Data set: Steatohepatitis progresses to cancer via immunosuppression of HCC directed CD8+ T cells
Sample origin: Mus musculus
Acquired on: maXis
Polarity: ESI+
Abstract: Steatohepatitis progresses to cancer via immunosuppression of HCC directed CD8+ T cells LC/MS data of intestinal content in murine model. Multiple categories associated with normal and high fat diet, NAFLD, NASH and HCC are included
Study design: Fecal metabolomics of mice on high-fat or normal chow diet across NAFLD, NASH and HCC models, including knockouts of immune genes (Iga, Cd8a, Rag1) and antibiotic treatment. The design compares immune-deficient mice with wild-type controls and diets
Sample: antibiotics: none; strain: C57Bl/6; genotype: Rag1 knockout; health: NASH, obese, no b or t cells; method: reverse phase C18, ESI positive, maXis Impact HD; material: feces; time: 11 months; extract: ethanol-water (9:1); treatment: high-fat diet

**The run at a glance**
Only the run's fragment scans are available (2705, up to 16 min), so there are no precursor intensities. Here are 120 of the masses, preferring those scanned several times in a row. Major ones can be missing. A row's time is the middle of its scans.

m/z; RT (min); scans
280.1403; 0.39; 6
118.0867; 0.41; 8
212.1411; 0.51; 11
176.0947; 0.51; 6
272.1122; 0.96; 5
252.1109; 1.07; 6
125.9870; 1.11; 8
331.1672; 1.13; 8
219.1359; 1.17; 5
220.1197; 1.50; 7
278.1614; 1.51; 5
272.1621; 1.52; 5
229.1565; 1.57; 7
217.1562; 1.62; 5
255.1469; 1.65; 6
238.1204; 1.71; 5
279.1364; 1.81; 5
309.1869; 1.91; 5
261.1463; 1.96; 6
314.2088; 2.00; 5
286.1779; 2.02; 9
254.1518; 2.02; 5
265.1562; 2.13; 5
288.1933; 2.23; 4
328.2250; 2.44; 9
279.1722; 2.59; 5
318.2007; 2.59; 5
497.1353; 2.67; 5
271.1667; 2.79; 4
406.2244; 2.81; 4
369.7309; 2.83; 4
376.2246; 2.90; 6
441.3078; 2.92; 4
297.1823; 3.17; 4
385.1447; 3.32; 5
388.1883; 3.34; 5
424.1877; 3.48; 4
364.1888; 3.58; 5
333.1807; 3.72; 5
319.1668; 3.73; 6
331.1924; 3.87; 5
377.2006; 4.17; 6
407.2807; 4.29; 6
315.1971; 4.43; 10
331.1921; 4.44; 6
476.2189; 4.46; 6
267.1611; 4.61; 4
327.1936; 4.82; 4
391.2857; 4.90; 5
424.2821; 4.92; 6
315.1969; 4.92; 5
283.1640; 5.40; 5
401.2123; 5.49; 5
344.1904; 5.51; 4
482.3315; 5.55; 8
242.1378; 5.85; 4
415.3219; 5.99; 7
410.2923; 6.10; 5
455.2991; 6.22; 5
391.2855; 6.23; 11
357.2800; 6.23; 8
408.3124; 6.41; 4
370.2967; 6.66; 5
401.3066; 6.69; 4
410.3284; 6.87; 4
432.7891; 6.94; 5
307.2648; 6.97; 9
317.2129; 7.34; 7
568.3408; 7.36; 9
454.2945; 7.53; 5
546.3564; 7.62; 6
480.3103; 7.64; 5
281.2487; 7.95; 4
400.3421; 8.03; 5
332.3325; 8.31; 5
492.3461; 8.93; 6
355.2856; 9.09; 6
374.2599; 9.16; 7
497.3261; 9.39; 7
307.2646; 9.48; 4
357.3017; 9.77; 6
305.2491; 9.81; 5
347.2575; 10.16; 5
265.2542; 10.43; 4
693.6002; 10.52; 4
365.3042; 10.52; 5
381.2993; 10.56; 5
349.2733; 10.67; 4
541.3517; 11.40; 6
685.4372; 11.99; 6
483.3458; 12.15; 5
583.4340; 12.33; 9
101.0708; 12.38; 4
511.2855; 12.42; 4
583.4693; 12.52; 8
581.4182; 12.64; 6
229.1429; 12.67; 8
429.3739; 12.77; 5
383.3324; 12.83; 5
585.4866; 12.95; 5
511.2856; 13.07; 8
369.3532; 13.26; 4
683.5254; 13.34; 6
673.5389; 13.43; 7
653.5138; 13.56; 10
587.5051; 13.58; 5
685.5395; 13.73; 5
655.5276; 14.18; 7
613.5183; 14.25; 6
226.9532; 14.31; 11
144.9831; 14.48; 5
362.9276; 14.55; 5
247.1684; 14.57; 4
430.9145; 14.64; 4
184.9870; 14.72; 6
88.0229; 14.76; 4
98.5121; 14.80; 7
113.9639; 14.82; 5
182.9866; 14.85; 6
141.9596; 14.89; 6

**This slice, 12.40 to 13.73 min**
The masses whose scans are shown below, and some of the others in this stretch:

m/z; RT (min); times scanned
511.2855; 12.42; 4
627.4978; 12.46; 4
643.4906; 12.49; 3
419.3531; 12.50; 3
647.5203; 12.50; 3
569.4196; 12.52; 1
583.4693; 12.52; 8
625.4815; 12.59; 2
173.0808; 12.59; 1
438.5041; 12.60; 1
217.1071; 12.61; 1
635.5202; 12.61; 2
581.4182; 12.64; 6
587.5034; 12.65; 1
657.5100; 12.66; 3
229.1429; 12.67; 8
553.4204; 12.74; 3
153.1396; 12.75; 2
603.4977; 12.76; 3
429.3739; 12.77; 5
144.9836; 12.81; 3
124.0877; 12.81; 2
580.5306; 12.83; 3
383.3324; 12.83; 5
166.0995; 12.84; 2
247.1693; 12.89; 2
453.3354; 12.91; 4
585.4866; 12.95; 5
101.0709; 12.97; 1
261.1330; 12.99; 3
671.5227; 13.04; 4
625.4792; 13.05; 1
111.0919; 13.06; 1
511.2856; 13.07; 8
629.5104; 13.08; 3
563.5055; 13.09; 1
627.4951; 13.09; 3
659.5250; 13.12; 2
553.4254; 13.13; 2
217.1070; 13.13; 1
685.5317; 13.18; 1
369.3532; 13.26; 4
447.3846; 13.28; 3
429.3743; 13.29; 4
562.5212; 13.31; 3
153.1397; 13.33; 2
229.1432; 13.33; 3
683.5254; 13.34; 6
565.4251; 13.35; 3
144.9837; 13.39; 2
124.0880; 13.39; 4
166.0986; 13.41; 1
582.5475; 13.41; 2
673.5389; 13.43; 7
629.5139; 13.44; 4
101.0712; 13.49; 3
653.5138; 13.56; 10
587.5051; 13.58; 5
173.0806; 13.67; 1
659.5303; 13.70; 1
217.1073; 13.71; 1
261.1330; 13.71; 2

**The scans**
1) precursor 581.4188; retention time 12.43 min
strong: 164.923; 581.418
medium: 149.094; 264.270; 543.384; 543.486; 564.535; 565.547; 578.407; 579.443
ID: Not annotated.

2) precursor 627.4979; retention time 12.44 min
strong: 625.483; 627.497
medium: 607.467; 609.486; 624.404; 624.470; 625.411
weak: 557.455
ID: Tentative composition C40H67O5+. This scan alone may not settle the call.

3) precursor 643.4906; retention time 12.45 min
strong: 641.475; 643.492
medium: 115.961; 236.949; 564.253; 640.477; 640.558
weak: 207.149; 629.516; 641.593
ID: Tentative composition C38H68NaO6+. This scan alone may not settle the call.

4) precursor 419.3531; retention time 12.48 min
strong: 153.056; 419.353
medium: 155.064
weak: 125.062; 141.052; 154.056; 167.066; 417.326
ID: Tentative composition C27H47O3+. This scan alone may not settle the call. (p = 0.84).
Assigned peaks:
153.056 C8H9O3+
419.353 C27H47O3+ (precursor)

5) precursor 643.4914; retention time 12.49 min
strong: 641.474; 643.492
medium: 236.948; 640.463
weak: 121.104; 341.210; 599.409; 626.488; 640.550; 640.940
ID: Tentative composition C38H68NaO6+. This scan alone may not settle the call.

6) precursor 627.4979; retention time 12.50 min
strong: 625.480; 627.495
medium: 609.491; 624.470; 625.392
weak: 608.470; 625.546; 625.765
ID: Tentative composition C38H68NaO5+. This ion alone may not settle the call.

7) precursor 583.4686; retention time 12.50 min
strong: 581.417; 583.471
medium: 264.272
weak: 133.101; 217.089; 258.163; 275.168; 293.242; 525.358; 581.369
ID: Tentative composition C36H64NaO4+. This ion alone may not settle the call.

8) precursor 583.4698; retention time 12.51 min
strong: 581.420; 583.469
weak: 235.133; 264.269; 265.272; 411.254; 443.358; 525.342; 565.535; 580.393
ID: Tentative composition C36H64NaO4+. This ion alone may not settle the call.

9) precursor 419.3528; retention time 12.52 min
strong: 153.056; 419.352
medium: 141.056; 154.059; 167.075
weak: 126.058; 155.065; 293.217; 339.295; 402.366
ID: Tentative composition C27H47O3+. This scan alone may not settle the call. (p = 0.84).
Assigned peaks:
141.056 C7H9O3+
153.056 C8H9O3+
419.352 C27H47O3+ (precursor)

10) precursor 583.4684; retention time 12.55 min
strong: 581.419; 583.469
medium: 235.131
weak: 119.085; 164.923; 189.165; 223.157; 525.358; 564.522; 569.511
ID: Tentative composition C36H64NaO4+. This ion alone may not settle the call.

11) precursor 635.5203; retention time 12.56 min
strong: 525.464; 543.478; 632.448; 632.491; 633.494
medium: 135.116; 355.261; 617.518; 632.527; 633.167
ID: No confident match or formula.

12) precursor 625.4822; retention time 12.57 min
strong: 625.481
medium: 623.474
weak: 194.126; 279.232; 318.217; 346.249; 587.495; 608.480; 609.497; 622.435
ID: Tentative composition C38H66NaO5+. This ion alone may not settle the call.

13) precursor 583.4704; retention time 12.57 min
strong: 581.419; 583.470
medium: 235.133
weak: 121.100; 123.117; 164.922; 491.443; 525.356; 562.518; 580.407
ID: Tentative composition C36H64NaO4+. This ion alone may not settle the call.

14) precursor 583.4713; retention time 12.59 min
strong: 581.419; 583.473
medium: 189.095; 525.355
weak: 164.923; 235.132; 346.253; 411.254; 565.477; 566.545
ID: Tentative composition C36H64NaO4+. This ion alone may not settle the call.

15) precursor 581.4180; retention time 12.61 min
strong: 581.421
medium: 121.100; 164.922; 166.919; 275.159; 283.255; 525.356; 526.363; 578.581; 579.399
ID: Losses from the precursor: C4H8 to 525.356.

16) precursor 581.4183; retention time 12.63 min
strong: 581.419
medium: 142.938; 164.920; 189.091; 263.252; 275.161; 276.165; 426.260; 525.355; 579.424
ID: Losses from the precursor: C4H8 to 525.355.

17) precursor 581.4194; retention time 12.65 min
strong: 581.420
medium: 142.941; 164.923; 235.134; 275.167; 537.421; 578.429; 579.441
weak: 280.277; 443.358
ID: No confident match or formula.

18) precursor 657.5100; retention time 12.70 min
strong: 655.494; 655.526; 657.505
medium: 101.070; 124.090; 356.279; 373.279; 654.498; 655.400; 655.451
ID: No annotation.

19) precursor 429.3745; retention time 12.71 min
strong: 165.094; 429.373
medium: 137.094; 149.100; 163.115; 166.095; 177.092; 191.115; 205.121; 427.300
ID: Ion formula C29H49O2+; adduct and structure open.

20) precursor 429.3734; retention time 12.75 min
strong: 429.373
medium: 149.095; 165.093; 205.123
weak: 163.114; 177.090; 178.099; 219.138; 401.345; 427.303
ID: Ion formula C29H49O2+; adduct and structure open. (p = 0.98).
Assigned peaks:
163.114 C11H15O+
165.093 C10H13O2+
205.123 C13H17O2+
219.138 C14H19O2+
401.345 C27H45O2+ (loss of C2H4)
429.373 C29H49O2+ (precursor)

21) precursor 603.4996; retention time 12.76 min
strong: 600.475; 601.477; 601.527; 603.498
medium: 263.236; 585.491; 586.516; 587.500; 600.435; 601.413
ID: Tentative composition C38H67O5+.

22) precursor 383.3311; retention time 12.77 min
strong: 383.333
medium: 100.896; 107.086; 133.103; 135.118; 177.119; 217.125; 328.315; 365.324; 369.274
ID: Tentative composition C27H43O+.

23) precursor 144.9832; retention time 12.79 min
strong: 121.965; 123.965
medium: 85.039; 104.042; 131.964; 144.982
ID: Likely inorganic or metal-containing ion. (p = 0.80)

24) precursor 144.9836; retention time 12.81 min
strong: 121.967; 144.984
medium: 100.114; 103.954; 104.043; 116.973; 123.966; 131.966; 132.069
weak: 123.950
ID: Likely inorganic or metal-containing ion. (p = 0.80)

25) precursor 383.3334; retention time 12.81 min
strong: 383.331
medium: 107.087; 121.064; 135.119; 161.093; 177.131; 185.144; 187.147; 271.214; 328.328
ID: Tentative composition C27H43O+. This scan alone may not settle the call.

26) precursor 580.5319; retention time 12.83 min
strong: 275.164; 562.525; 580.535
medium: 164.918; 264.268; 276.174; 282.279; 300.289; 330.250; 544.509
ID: C36H70NO4+; most likely C36H69NO4 as [M+H]+. No structure assigned.

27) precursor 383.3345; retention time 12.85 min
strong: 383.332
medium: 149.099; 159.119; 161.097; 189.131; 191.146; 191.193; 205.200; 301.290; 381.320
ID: Tentative composition C27H43O+. This scan alone may not settle the call.

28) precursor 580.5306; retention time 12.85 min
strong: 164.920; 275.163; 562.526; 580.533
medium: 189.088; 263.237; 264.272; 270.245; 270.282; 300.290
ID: Tentative composition C36H70NO4+.

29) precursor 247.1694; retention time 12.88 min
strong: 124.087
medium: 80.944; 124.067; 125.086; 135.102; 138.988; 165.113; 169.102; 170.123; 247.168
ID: Tentative composition C16H23O2+. This scan alone may not settle the call.

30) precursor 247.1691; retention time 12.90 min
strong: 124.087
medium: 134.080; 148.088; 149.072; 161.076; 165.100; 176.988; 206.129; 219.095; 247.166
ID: The ion at 124.087 would be the monomer if this is a proton-bound dimer. Low-mass fragments fit 148.088 C8H10N3+.

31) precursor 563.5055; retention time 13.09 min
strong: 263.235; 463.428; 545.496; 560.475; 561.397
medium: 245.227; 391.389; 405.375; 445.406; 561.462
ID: Tentative composition C36H67O4+.

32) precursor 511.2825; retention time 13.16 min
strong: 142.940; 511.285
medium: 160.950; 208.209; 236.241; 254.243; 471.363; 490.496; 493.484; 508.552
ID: Unknown.

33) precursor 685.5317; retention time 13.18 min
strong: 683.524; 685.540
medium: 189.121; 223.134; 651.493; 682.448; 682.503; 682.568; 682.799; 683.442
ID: No confident match or formula.

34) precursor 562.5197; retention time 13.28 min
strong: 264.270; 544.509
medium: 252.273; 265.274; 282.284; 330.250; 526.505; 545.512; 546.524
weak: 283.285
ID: C36H68NO3+; most likely C36H67NO3 as [M+H]+. No structure assigned. (p = 0.97). Likely class: Sphingolipids.
Assigned peaks:
264.270 C18H34N+
544.509 C36H66NO2+ (loss of H2O)

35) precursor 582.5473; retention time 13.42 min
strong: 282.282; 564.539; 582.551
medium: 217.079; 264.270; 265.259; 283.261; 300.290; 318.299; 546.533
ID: Ion formula C36H72NO4+; adduct and structure open.

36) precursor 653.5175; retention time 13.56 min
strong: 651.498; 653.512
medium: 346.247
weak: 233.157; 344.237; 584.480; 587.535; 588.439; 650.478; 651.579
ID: Tentative composition C40H70NaO5+. This ion alone may not settle the call.

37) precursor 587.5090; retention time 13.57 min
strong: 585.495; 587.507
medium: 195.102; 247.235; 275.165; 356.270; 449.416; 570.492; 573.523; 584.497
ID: Tentative composition C38H67O4+. This scan alone may not settle the call.

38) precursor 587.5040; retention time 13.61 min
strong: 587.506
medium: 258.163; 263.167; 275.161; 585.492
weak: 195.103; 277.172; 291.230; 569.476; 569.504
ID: Tentative composition C38H67O4+.

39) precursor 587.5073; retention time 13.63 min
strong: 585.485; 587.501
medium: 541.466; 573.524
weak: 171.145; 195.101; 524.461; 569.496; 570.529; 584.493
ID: Losses from the precursor: H2O to 569.496, C2H6O to 541.466.

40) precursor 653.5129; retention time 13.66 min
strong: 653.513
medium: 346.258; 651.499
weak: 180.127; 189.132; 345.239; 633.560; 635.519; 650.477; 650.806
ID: Tentative composition C40H70NaO5+. This ion alone may not settle the call.

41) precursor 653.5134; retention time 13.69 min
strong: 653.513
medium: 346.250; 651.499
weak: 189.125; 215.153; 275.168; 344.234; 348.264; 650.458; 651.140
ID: Tentative composition C40H70NaO5+. This ion alone may not settle the call.

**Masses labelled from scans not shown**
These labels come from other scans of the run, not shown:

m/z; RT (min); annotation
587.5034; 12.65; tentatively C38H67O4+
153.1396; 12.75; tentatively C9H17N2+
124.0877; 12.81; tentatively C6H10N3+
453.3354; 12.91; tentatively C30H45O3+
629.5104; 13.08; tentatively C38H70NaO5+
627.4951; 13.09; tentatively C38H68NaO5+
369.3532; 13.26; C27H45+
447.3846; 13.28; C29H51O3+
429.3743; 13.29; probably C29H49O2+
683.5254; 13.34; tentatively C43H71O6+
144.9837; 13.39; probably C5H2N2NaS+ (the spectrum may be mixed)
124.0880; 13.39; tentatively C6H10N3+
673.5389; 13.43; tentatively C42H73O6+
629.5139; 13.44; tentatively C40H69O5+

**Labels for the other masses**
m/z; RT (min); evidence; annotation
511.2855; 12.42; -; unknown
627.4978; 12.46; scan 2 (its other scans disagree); tentatively C40H67O5+
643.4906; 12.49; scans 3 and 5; tentatively C38H68NaO6+
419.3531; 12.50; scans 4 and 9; tentatively C27H47O3+
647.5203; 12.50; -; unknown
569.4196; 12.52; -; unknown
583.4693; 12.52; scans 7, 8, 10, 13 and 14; tentatively C36H64NaO4+
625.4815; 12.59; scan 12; tentatively C38H66NaO5+
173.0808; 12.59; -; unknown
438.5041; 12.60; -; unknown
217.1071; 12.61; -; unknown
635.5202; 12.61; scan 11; unknown
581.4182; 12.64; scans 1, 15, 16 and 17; unknown
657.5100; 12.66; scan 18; unknown
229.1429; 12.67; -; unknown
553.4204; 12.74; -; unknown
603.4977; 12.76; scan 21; tentatively C38H67O5+
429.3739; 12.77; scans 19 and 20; probably C29H49O2+
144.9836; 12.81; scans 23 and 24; probably an inorganic or metal-containing ion
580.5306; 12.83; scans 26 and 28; probably C36H69NO4 [M+H]+
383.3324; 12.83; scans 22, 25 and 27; tentatively C27H43O+
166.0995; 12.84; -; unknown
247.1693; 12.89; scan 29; tentatively C16H23O2+
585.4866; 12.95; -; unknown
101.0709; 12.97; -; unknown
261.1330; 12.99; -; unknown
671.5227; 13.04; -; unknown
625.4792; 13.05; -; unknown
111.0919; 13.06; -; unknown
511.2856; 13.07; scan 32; unknown
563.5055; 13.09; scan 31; tentatively C36H67O4+
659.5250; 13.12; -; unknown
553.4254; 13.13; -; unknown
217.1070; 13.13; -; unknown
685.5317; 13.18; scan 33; unknown
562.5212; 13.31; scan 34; probably C36H67NO3 [M+H]+
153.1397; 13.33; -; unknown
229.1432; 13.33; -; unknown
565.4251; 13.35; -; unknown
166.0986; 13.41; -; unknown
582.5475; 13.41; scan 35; probably C36H72NO4+
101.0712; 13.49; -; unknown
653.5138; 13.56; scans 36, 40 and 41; tentatively C40H70NaO5+
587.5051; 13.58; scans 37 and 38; tentatively C38H67O4+
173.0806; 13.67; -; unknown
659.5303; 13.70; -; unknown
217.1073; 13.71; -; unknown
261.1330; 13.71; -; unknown